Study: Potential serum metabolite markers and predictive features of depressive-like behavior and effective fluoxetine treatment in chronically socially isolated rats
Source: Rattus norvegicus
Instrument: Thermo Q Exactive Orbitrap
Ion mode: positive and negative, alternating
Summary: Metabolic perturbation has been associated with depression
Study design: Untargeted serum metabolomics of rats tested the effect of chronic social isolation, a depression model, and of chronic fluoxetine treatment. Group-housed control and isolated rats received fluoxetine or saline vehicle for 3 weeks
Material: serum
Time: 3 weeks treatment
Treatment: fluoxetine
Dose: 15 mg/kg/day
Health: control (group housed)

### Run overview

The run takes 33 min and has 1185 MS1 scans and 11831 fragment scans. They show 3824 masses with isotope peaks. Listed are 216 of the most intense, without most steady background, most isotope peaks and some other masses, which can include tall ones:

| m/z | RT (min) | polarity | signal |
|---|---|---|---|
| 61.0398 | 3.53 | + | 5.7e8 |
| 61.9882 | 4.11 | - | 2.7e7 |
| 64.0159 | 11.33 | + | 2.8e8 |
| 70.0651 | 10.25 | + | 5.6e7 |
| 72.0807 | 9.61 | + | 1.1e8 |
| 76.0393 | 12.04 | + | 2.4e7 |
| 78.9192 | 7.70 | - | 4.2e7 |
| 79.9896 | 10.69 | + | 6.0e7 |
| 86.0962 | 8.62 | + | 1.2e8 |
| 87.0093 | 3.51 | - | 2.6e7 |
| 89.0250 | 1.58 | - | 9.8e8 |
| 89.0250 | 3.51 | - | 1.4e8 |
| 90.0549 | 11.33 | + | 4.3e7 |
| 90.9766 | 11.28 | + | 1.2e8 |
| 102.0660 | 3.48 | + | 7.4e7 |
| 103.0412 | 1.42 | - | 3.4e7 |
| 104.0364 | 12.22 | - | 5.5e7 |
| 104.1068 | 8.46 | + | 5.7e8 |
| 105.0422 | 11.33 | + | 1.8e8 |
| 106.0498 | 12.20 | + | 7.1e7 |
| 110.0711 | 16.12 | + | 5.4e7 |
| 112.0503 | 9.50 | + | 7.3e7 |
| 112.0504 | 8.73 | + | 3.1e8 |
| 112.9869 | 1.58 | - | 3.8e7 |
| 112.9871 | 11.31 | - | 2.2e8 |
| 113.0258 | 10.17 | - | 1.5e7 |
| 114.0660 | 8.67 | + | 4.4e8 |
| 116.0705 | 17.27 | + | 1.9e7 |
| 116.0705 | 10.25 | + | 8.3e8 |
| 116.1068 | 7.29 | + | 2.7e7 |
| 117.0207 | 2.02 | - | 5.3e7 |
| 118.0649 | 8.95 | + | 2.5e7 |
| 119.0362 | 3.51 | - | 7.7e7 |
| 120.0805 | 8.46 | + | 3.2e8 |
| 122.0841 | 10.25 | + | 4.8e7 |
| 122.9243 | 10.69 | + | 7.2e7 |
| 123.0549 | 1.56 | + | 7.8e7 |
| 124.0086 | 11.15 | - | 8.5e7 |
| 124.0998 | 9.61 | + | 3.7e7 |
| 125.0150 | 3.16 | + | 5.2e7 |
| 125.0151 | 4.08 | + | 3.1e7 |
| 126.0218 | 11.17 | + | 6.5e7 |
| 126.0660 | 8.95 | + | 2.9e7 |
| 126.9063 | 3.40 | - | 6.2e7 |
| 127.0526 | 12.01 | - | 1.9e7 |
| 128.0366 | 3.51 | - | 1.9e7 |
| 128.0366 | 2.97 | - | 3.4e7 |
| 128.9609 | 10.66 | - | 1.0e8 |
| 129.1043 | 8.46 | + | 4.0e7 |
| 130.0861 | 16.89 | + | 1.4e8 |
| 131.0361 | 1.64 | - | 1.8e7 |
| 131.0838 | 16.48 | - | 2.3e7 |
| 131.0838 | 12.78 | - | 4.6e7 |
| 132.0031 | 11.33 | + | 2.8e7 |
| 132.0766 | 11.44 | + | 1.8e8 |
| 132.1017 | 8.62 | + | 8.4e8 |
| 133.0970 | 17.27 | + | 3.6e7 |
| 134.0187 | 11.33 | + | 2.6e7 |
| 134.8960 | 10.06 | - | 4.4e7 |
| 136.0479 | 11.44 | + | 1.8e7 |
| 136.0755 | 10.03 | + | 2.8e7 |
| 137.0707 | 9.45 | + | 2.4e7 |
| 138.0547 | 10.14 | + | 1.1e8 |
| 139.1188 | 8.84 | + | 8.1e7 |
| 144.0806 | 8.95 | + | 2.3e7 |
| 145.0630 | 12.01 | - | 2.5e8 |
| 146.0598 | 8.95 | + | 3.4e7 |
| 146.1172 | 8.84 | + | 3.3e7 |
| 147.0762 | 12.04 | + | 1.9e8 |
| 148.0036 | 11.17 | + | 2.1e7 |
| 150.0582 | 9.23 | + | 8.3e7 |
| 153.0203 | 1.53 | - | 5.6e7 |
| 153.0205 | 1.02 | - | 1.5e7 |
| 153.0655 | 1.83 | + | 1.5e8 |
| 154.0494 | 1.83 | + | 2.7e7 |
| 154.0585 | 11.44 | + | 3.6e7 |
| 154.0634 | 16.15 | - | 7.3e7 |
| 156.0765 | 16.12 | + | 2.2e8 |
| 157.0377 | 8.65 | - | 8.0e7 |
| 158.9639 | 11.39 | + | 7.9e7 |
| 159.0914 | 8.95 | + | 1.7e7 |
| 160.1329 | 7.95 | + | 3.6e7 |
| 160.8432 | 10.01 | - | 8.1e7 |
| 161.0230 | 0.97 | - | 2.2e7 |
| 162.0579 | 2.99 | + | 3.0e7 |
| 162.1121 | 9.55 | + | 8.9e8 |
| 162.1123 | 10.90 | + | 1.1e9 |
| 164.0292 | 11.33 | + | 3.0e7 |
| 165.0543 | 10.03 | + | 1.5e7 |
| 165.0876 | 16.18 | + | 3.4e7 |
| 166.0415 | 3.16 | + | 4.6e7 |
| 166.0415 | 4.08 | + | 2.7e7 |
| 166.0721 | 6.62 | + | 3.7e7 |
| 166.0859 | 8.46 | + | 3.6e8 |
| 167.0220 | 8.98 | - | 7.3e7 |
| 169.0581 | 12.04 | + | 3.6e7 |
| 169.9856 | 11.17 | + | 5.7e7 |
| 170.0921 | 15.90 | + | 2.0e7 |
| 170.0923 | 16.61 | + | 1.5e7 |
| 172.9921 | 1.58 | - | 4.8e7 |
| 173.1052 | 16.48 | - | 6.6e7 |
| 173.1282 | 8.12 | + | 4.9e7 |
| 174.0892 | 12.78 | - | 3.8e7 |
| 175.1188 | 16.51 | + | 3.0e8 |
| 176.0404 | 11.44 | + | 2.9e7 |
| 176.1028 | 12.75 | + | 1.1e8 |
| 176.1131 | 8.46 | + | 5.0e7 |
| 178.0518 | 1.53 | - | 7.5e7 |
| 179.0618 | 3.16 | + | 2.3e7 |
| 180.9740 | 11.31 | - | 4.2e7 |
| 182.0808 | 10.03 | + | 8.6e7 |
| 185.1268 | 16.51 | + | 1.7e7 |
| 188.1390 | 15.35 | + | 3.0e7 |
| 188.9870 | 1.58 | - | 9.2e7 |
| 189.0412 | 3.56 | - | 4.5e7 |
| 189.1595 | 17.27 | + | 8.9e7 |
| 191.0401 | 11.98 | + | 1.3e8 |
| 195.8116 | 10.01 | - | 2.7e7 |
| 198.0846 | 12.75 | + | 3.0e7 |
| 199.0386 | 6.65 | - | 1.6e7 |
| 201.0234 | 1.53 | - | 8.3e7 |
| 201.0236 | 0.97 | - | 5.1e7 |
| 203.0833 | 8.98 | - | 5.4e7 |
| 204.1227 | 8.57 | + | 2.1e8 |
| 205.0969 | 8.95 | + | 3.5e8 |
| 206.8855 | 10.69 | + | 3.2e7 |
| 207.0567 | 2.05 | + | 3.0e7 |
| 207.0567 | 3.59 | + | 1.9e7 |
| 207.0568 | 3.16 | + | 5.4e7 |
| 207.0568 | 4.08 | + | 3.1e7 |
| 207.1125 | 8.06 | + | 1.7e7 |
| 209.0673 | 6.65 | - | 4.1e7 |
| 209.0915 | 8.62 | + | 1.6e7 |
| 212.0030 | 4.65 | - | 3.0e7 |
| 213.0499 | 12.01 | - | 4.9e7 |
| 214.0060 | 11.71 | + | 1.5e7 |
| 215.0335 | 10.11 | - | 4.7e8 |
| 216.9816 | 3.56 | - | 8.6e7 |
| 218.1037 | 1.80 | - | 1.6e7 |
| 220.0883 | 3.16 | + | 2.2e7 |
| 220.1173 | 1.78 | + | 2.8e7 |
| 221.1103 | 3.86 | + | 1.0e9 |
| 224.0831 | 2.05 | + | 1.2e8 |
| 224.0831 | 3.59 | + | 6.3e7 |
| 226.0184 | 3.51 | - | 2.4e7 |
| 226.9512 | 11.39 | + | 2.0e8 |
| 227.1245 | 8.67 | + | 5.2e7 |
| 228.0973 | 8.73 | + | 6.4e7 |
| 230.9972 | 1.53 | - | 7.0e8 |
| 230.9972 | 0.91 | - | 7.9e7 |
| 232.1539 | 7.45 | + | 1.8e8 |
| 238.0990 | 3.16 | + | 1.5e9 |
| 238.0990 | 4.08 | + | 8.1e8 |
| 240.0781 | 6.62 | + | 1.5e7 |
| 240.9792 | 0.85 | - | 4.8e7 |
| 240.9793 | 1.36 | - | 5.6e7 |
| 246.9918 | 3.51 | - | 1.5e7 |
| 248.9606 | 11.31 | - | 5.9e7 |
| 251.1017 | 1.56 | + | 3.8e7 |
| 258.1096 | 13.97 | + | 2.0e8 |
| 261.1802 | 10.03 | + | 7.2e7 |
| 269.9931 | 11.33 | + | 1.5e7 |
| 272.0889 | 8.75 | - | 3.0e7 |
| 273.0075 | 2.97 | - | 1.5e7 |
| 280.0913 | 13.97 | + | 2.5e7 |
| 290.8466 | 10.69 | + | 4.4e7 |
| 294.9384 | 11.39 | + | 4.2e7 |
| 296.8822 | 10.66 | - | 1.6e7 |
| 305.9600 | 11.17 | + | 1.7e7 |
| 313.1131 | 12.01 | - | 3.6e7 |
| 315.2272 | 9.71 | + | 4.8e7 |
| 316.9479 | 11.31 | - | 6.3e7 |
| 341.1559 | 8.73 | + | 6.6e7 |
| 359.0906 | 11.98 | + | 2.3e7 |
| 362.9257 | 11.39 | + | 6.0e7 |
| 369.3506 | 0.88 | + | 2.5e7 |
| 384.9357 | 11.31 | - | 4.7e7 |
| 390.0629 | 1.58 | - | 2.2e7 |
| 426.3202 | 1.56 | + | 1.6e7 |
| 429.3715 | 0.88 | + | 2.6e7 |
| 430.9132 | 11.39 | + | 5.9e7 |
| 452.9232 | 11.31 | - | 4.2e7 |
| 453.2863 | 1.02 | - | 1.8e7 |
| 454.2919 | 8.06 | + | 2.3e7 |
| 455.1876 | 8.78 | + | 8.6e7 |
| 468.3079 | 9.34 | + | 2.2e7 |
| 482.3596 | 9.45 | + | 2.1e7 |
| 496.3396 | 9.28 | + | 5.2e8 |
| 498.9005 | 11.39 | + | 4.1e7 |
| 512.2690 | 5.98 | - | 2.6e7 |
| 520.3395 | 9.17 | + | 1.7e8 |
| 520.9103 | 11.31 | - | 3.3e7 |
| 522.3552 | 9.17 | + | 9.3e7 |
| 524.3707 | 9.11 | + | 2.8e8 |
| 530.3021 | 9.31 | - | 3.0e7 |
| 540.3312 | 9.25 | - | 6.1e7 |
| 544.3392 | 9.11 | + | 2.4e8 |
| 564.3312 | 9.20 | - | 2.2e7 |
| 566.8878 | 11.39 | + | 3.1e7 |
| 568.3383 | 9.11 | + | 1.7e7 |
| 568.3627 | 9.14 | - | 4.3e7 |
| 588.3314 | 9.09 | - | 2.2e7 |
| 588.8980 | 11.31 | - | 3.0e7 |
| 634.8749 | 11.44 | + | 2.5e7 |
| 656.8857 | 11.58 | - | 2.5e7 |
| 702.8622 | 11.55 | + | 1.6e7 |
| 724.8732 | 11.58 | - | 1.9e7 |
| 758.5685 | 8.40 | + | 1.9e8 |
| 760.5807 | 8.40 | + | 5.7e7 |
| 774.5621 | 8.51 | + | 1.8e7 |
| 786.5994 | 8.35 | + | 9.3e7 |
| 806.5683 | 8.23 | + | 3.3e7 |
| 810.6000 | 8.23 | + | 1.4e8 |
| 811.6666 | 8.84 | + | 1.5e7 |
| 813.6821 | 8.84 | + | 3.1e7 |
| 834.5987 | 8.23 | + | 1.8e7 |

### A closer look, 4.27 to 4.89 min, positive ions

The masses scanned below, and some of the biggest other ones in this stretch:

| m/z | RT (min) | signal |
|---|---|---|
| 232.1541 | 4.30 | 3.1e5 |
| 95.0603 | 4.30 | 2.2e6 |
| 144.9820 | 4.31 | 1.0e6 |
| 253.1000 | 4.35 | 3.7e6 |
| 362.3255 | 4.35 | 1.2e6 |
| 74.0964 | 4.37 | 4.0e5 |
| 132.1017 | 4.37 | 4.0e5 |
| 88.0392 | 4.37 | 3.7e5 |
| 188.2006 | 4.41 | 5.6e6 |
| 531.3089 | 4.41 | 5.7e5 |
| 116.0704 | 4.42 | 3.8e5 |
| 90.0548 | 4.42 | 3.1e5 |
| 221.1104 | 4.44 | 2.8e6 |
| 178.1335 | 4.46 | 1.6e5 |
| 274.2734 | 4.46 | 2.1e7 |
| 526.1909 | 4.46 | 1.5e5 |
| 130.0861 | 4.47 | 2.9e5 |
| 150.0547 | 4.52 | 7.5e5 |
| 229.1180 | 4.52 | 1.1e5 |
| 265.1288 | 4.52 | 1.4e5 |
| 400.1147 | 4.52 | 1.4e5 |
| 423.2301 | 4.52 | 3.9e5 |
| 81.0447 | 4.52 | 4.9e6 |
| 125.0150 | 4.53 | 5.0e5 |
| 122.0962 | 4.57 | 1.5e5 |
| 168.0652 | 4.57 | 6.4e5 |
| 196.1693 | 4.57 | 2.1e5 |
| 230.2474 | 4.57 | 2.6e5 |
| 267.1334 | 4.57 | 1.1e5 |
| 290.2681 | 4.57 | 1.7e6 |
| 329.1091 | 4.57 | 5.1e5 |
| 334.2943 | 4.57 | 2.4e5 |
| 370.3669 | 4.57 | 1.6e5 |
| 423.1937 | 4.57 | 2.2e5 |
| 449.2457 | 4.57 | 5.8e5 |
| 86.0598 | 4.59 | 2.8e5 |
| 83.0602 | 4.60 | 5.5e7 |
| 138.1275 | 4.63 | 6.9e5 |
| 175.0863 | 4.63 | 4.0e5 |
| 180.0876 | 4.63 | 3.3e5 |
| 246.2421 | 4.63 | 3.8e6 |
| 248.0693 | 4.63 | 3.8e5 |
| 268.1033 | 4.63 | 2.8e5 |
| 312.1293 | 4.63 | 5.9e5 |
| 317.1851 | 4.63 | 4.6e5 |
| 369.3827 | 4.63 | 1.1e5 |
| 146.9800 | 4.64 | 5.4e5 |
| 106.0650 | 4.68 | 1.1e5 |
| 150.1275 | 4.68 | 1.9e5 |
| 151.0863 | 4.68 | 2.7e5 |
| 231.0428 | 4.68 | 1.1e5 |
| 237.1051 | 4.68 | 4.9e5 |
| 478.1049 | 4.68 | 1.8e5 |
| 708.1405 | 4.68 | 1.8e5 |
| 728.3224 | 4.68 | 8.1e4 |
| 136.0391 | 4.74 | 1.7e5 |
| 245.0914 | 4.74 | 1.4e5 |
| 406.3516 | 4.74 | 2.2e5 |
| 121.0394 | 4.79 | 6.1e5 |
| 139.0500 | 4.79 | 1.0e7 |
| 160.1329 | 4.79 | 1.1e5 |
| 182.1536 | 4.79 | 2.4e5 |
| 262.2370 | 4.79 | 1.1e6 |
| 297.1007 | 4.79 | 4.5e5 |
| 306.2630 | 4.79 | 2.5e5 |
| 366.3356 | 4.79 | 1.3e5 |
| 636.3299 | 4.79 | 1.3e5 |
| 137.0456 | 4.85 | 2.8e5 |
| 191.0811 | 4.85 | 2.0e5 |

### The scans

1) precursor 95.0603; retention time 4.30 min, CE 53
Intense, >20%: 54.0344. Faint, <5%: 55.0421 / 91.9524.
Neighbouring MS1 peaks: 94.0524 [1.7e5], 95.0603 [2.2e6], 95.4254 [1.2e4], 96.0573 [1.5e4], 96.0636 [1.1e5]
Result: The ion is C5H7N2+. Confidence 1.00.
Annotated peaks:
  m/z 54.0344 C3H4N+ (C2H3N lost)

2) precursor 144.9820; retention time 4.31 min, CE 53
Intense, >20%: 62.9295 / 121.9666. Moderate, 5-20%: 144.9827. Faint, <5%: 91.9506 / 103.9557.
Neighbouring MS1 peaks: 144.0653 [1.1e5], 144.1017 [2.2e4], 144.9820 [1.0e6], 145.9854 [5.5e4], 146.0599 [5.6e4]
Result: Reads as inorganic or metal-containing ion. Confidence 0.80.

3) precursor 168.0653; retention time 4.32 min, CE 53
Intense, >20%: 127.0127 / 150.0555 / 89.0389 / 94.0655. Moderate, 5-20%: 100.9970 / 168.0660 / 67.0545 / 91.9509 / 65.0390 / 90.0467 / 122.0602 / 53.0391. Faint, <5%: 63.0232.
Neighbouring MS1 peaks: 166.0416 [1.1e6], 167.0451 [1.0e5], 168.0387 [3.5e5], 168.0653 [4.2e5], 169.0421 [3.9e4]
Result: [M+H]+ of C8H9NO3, probably Pyridoxal, Cc1ncc(CO)c(C=O)c1O. Confidence 0.75. Likely class: Pyridines and derivatives.
Chance of each structure for C8H9NO3 [M+H]+:
  Pyridoxal, Cc1ncc(CO)c(C=O)c1O 0.75
  none of these 0.25
Annotated peaks:
  m/z 168.0660 C8H10NO3+ (precursor)
  m/z 150.0555 C8H8NO2+ (H2O lost)
  m/z 122.0602 C7H8NO+ (CH2O2 lost)
  m/z 94.0655 C6H8N+ (C2H2O3 lost)
  m/z 89.0389 C7H5+ (CH5NO3 lost)
  m/z 67.0545 C5H7+
  m/z 65.0390 C5H5+
  m/z 63.0232 C5H3+
  m/z 53.0391 C4H5+

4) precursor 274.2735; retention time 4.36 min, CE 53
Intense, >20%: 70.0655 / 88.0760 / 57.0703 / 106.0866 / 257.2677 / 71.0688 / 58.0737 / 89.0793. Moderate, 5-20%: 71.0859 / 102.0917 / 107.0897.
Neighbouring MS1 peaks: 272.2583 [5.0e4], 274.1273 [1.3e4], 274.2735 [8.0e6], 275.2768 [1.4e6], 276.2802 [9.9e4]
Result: The ion is C16H36NO2+. Confidence 0.99.
Annotated peaks:
  m/z 71.0859 C5H11+
  m/z 57.0703 C4H9+

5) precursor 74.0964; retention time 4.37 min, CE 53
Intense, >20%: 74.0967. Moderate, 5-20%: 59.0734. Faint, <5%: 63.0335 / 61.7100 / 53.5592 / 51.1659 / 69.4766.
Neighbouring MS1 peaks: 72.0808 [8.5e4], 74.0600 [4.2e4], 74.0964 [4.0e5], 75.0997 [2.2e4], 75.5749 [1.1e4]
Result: The ion is C4H12N+. This scan alone may not settle the call.

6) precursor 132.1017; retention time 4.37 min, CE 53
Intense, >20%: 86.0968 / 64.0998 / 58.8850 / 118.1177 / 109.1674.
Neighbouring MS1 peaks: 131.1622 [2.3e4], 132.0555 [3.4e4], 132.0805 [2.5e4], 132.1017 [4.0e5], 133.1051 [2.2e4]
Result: The ion is C6H14NO2+. This scan alone may not settle the call. Much of the strong signal is not assigned to this ion.

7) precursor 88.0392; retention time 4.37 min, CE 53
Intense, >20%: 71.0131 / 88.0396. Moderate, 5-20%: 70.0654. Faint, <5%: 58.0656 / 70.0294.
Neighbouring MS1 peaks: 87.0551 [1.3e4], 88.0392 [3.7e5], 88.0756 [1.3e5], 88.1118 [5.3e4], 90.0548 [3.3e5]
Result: The ion is C3H6NO2+. Confidence 1.00.
Annotated peaks:
  m/z 88.0396 C3H6NO2+ (precursor)
  m/z 71.0131 C3H3O2+ (NH3 lost)
  m/z 70.0294 C3H4NO+ (H2O lost)

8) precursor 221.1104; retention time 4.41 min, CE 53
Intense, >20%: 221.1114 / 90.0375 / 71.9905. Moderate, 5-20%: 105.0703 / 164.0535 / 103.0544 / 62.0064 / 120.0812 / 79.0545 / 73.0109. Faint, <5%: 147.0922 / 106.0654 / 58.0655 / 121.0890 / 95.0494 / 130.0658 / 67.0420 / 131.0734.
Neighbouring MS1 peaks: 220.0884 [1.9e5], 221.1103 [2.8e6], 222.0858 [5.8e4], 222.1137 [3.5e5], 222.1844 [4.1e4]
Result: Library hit: Xylazine; C12H16N2S; [M+H]+; Cc1cccc(C)c1NC1=NCCCS1. (Benzenoids / Benzene and substituted derivatives).
Annotated peaks:
  m/z 221.1114 C12H17N2S+ (precursor)
  m/z 164.0535 C9H10NS+ (C3H7N lost)
  m/z 147.0922 C9H11N2+ (C3H6S lost)
  m/z 130.0658 C9H8N+ (C3H9NS lost)
  m/z 121.0890 C8H11N+•
  m/z 120.0812 C8H10N+ (*Nc1c(C)cccc1C)
  m/z 106.0654 C7H8N+
  m/z 105.0703 C8H9+ (*c1c(C)cccc1C)
  m/z 103.0544 C8H7+
  m/z 90.0375 C3H8NS+
  m/z 73.0109 C3H5S+
  m/z 71.9905 C2H2NS+
  m/z 62.0064 CH4NS+
  m/z 58.0655 C3H8N+

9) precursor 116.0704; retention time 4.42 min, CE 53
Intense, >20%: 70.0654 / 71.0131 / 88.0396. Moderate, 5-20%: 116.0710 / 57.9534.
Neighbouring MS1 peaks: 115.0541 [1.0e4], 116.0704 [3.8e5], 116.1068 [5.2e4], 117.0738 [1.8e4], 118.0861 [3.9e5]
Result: Ion C5H10NO2+, likely [M+H]+ of C5H9NO2; structure open. Confidence 0.88. Likely class: Carboxylic acids and derivatives.
Chance of each structure for C5H9NO2 [M+H]+:
  Proline, O=C(O)C1CCCN1 0.41
  none of these 0.59
Annotated peaks:
  m/z 116.0710 C5H10NO2+ (precursor)
  m/z 88.0396 C3H6NO2+ (C2H4 lost)
  m/z 71.0131 C3H3O2+ (C2H7N lost)
  m/z 70.0654 C4H8N+ (CH2O2 lost)

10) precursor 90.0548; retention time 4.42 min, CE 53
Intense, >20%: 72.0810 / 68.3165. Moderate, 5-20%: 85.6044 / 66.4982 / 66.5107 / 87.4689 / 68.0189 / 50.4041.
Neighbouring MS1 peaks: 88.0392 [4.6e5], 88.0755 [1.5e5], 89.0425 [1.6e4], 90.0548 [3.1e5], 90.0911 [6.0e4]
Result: Ion formula probably C3H8NO2+. Much of the strong signal is not assigned to this ion.

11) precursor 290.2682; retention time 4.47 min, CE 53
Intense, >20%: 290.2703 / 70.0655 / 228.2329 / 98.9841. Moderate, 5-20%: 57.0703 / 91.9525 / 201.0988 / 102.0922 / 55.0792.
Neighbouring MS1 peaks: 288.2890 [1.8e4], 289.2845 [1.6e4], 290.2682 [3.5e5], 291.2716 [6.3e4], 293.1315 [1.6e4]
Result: Ion formula probably C16H36NO3+. Confidence 0.65.
Chance of each structure for C16H35NO3 [M+H]+:
  2-[decyl-[2-(2-hydroxyethoxy)ethyl]amino]ethanol, CCCCCCCCCCN(CCO)CCOCCO 0.39
  none of these 0.61
Annotated peaks:
  m/z 290.2703 C16H36NO3+ (precursor)
  m/z 228.2329 C14H30NO+ (C2H6O2 lost)
  m/z 102.0922 C5H12NO+
  m/z 70.0655 C4H8N+
  m/z 57.0703 C4H9+

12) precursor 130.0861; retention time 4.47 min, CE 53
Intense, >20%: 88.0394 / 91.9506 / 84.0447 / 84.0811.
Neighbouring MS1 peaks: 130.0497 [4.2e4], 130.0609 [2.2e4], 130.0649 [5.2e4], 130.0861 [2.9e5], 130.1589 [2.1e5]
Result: Ion C6H12NO2+, likely [M+H]+ of C6H11NO2; structure open. Confidence 0.84. The spectrum may be mixed.
Annotated peaks:
  m/z 88.0394 C3H6NO2+ (C3H6 lost)
  m/z 84.0811 C5H10N+ (CH2O2 lost)
  m/z 84.0447 C4H6NO+ (C2H6O lost)

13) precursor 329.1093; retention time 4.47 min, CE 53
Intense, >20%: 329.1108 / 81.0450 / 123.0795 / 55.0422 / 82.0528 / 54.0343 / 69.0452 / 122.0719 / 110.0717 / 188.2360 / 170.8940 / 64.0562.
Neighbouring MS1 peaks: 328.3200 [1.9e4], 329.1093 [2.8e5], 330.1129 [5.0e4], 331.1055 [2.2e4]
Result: Ranked ion formulas (unconfirmed): C12H17N4O7+ 0.09. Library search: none.

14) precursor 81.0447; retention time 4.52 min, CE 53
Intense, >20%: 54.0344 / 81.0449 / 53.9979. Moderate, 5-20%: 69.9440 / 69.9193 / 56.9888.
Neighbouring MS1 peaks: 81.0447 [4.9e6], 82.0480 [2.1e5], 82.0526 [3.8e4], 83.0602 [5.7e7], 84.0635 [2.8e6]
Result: Ion C4H5N2+, likely [M+H]+ of C4H4N2; structure open. Confidence 0.98.
Chance of each structure for C4H4N2 [M+H]+:
  Pyrimidine, c1cncnc1 0.14
  Pyrazine, c1cnccn1 0.09
  Pyridazine, c1ccnnc1 0.03
  none of these 0.74
Annotated peaks:
  m/z 81.0449 C4H5N2+ (precursor)
  m/z 54.0344 C3H4N+ (HCN lost)

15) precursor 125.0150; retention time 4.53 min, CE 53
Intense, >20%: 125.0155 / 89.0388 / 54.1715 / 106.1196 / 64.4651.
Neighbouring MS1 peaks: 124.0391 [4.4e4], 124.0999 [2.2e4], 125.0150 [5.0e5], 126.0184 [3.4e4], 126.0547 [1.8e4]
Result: The ion is C7H6Cl+. This scan alone may not settle the call.

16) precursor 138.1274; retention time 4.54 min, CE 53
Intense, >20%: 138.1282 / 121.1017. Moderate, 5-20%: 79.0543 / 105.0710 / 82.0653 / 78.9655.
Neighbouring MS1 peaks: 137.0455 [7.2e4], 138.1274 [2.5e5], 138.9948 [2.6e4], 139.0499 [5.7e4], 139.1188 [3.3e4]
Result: Ion C9H16N+, likely [M+H]+ of C9H15N; structure open. Confidence 0.71.
Annotated peaks:
  m/z 138.1282 C9H16N+ (precursor)
  m/z 121.1017 C9H13+ (NH3 lost)
  m/z 82.0653 C5H8N+ (C4H8 lost)
  m/z 79.0543 C6H7+ (C3H9N lost)

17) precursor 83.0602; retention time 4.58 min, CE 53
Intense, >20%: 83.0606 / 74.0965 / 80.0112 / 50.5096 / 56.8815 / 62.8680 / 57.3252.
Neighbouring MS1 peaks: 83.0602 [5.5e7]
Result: The ion is C4H7N2+. This scan alone may not settle the call. Much of the strong signal is not assigned to this ion.

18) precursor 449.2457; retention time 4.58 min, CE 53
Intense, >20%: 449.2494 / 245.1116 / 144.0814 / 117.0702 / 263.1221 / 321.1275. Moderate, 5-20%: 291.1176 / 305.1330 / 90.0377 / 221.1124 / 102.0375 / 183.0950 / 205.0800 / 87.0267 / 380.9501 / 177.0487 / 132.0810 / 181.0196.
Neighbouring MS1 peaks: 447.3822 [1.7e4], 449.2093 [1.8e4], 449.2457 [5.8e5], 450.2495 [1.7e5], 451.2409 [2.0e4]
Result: Ranked ion formulas (unconfirmed): C24H37N2O4S+ 0.72. If C24H37N2O4S+: fragments: 321.1275 C16H21N2O3S+, 305.1330 C16H21N2O2S+, 291.1176 C15H19N2O2S+, 263.1221 C14H19N2OS+, 245.1116 C14H17N2S+, 221.1124 C12H17N2S+, 205.0800 C11H13N2S+, 183.0950 C9H15N2S+, 177.0487 C9H9N2S+, 144.0814 C10H10N+, 132.0810 C9H10N+, 117.0702 C9H9+, 102.0375 C4H8NS+, 90.0377 C3H8NS+, 87.0267 C4H7S+. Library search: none.

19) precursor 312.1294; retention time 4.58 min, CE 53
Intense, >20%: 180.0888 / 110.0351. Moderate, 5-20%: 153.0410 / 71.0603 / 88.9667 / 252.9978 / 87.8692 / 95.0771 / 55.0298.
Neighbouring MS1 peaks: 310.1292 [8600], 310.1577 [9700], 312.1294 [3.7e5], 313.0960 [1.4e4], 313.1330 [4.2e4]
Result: [M+H]+ of C12H17N5O5; a weak lead is N2,N2-Dimethylguanosine, CN(C)c1nc2c(ncn2C2OC(CO)C(O)C2O)c(=O)[nH]1 or something close to it. Confidence 0.62. Likely class: Purine nucleosides.
Chance of each structure for C12H17N5O5 [M+H]+:
  N2,N2-Dimethylguanosine, CN(C)c1nc2c(ncn2C2OC(CO)C(O)C2O)c(=O)[nH]1 0.50
  none of these 0.50
Annotated peaks:
  m/z 180.0888 C7H10N5O+
  m/z 153.0410 C5H5N4O2+
  m/z 110.0351 C4H4N3O+
  m/z 71.0603 C3H7N2+
  m/z 55.0298 C2H3N2+

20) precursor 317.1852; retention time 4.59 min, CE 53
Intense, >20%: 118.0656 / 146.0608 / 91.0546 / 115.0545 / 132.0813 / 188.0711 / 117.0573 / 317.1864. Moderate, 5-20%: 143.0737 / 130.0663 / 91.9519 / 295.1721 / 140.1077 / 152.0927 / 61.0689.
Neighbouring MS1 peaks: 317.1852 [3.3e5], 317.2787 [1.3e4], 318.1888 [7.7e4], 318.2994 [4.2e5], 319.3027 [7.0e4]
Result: Ion formula probably C18H25N2O3+. Confidence 0.74.
Annotated peaks:
  m/z 317.1864 C18H25N2O3+ (precursor)
  m/z 188.0711 C11H10NO2+
  m/z 146.0608 C9H8NO+
  m/z 143.0737 C10H9N+•
  m/z 140.1077 C8H14NO+
  m/z 132.0813 C9H10N+
  m/z 130.0663 C9H8N+
  m/z 118.0656 C8H8N+
  m/z 117.0573 C8H7N+•
  m/z 115.0545 C9H7+
  m/z 91.0546 C7H7+

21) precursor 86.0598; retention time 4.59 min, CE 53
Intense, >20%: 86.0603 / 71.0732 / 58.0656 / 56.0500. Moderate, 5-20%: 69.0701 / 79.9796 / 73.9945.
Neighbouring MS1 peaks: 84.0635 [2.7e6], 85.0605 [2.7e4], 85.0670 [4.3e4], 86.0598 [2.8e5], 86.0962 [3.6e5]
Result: Ion C4H8NO+, likely [M+H]+ of C4H7NO; structure open. The spectrum may be mixed.

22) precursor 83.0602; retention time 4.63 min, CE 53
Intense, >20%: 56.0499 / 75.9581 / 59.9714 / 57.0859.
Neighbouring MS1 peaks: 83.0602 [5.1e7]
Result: Ion C4H7N2+, likely [M+H]+ of C4H6N2; structure open. Much of the strong signal is not assigned to this ion.

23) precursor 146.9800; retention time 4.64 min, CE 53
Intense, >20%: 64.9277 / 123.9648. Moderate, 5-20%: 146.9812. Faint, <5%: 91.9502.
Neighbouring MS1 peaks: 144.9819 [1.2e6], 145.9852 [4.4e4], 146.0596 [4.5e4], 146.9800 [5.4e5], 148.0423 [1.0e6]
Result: Reads as inorganic or metal-containing ion. This scan alone may not settle the call. Confidence 0.78.

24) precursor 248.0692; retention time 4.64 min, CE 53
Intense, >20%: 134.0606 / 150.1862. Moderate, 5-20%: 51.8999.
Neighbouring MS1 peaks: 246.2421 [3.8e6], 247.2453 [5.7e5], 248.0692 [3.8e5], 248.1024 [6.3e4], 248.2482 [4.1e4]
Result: Ion formula probably C8H14N3O4S+. Confidence 0.51.
Annotated peaks:
  m/z 134.0606 C8H8NO+

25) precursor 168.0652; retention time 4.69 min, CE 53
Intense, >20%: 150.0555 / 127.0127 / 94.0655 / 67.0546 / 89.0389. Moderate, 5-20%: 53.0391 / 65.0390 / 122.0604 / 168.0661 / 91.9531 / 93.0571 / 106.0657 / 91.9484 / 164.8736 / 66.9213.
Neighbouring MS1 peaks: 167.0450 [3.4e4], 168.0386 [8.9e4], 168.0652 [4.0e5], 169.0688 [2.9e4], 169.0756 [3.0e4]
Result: [M+H]+ of C8H9NO3, probably Pyridoxal, Cc1ncc(CO)c(C=O)c1O. Confidence 0.75. Likely class: Pyridines and derivatives.
Chance of each structure for C8H9NO3 [M+H]+:
  Pyridoxal, Cc1ncc(CO)c(C=O)c1O 0.75
  none of these 0.25
Annotated peaks:
  m/z 168.0661 C8H10NO3+ (precursor)
  m/z 150.0555 C8H8NO2+ (H2O lost)
  m/z 122.0604 C7H8NO+ (CH2O2 lost)
  m/z 106.0657 C7H8N+ (CH2O3 lost)
  m/z 94.0655 C6H8N+ (C2H2O3 lost)
  m/z 89.0389 C7H5+ (CH5NO3 lost)
  m/z 67.0546 C5H7+
  m/z 65.0390 C5H5+
  m/z 53.0391 C4H5+

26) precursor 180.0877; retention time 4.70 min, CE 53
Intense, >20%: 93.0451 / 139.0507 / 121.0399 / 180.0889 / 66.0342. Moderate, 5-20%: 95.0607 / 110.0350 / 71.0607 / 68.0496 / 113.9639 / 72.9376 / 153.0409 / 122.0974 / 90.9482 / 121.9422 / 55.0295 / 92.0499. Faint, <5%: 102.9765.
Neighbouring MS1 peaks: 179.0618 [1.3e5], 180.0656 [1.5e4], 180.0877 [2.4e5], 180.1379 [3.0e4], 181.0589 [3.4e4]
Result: Ion C7H10N5O+, likely [M+H]+ of C7H9N5O; structure open. Confidence 0.97.
Chance of each structure for C7H9N5O [M+H]+:
  7-deaza-7-aminomethyl-guanine, NCc1c[nH]c2[nH]c(N)nc(=O)c12 0.47
  none of these 0.53
Annotated peaks:
  m/z 180.0889 C7H10N5O+ (precursor)
  m/z 121.0399 C6H5N2O+ (CH5N3 lost)
  m/z 110.0350 C4H4N3O+ (C3H6N2 lost)
  m/z 95.0607 C5H7N2+ (C2H3N3O lost)
  m/z 93.0451 C5H5N2+ (C2H5N3O lost)
  m/z 71.0607 C3H7N2+
  m/z 68.0496 C4H6N+
  m/z 66.0342 C4H4N+
  m/z 55.0295 C2H3N2+

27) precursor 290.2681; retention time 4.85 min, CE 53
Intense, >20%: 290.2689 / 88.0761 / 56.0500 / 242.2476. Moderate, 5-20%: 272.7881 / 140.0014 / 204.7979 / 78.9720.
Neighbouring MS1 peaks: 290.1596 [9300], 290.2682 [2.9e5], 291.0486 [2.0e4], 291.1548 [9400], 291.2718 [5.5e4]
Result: Ion formula probably C16H36NO3+.

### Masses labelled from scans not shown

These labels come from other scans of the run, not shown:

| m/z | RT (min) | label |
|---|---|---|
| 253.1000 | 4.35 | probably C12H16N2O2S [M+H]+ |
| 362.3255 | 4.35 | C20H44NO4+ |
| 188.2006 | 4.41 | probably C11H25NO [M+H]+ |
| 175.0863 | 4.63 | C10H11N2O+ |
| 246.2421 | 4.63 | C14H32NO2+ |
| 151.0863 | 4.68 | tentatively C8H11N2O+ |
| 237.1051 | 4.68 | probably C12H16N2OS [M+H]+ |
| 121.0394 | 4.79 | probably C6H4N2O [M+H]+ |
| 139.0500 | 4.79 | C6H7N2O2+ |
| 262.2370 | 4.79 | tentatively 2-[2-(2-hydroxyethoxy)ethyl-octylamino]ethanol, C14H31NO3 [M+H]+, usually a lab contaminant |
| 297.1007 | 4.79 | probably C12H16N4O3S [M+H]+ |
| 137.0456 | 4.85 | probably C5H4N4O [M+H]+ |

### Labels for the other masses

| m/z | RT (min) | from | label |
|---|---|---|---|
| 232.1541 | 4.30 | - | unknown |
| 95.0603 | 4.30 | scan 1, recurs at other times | C5H7N2+ (perhaps background, or a peak's tail) |
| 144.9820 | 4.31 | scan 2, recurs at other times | probably an inorganic or metal-containing ion (perhaps background, or a peak's tail) |
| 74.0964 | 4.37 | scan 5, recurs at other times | probably C4H12N+ (perhaps background, or a peak's tail) |
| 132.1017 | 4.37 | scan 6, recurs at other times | probably C6H14NO2+ (the spectrum may be mixed) (perhaps background, or a peak's tail) |
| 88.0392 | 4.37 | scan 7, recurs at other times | C3H6NO2+ (perhaps background, or a peak's tail) |
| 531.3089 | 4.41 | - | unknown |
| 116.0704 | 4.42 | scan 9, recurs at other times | probably C5H9NO2 [M+H]+ (perhaps background, or a peak's tail) |
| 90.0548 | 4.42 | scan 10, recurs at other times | tentatively C3H8NO2+ (the spectrum may be mixed) (perhaps background, or a peak's tail) |
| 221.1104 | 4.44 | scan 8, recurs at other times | putatively Xylazine, C12H16N2S [M+H]+ (perhaps background, or a peak's tail) |
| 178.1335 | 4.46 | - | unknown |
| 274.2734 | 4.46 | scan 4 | C16H36NO2+ |
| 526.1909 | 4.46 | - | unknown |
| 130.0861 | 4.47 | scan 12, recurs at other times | probably C6H11NO2 [M+H]+ (the spectrum may be mixed) (perhaps background, or a peak's tail) |
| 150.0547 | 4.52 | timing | probably [M+H-H2O]+ of the molecule that gives 168.0652 (likely Pyridoxal) |
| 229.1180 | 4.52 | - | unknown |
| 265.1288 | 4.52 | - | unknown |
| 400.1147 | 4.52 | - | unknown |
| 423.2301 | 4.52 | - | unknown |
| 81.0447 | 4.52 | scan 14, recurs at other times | probably C4H4N2 [M+H]+ (perhaps background, or a peak's tail) |
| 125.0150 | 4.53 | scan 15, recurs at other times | probably C7H6Cl+ (perhaps background, or a peak's tail) |
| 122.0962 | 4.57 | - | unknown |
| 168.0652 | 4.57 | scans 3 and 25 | likely Pyridoxal, C8H9NO3 [M+H]+ |
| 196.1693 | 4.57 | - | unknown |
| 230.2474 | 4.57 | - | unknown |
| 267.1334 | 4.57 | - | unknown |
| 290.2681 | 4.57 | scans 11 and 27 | tentatively C16H36NO3+ |
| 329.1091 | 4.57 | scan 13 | unknown |
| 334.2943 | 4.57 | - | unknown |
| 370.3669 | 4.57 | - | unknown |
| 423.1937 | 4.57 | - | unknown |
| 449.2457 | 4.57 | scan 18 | unknown |
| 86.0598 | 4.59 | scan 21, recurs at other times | probably C4H7NO [M+H]+ (the spectrum may be mixed) (perhaps background, or a peak's tail) |
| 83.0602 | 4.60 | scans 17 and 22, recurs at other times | probably C4H6N2 [M+H]+ (the spectrum may be mixed) (perhaps background, or a peak's tail) |
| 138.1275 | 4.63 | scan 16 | probably C9H15N [M+H]+ |
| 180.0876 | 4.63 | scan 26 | probably C7H9N5O [M+H]+ |
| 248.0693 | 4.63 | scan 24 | tentatively C8H14N3O4S+, which with 231.0428 and 478.1049 fits [M+NH4]+ of C8H10N2O4S |
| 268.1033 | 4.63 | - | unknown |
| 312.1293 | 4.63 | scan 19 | tentatively N2,N2-Dimethylguanosine or an isomer, C12H17N5O5 [M+H]+ |
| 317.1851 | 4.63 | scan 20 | tentatively C18H25N2O3+ |
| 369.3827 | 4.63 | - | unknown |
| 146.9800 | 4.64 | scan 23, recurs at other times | probably an inorganic or metal-containing ion (perhaps background, or a peak's tail) |
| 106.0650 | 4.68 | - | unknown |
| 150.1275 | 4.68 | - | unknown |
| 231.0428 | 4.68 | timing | probably [M+H]+ of the molecule that gives 248.0693 (tentatively C8H10N2O4S) |
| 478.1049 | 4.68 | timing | probably [2M+NH4]+ of the molecule that gives 248.0693 (tentatively C8H10N2O4S) |
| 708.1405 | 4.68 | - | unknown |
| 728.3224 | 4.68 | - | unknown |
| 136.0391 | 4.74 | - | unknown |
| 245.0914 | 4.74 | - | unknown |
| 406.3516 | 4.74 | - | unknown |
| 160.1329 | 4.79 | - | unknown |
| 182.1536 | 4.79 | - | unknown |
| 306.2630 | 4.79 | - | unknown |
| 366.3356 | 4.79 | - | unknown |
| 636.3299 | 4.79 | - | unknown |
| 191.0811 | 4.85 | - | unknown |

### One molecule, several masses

- At 4.57 min, 2 masses probably come from one molecule, likely Pyridoxal (C8H9NO3): 168.0652 [M+H]+ and 150.0547 [M+H-H2O]+.
- At 4.63 min, 3 masses probably come from one molecule, C8H10N2O4S: 248.0693 [M+NH4]+, 231.0428 [M+H]+ and 478.1049 [2M+NH4]+.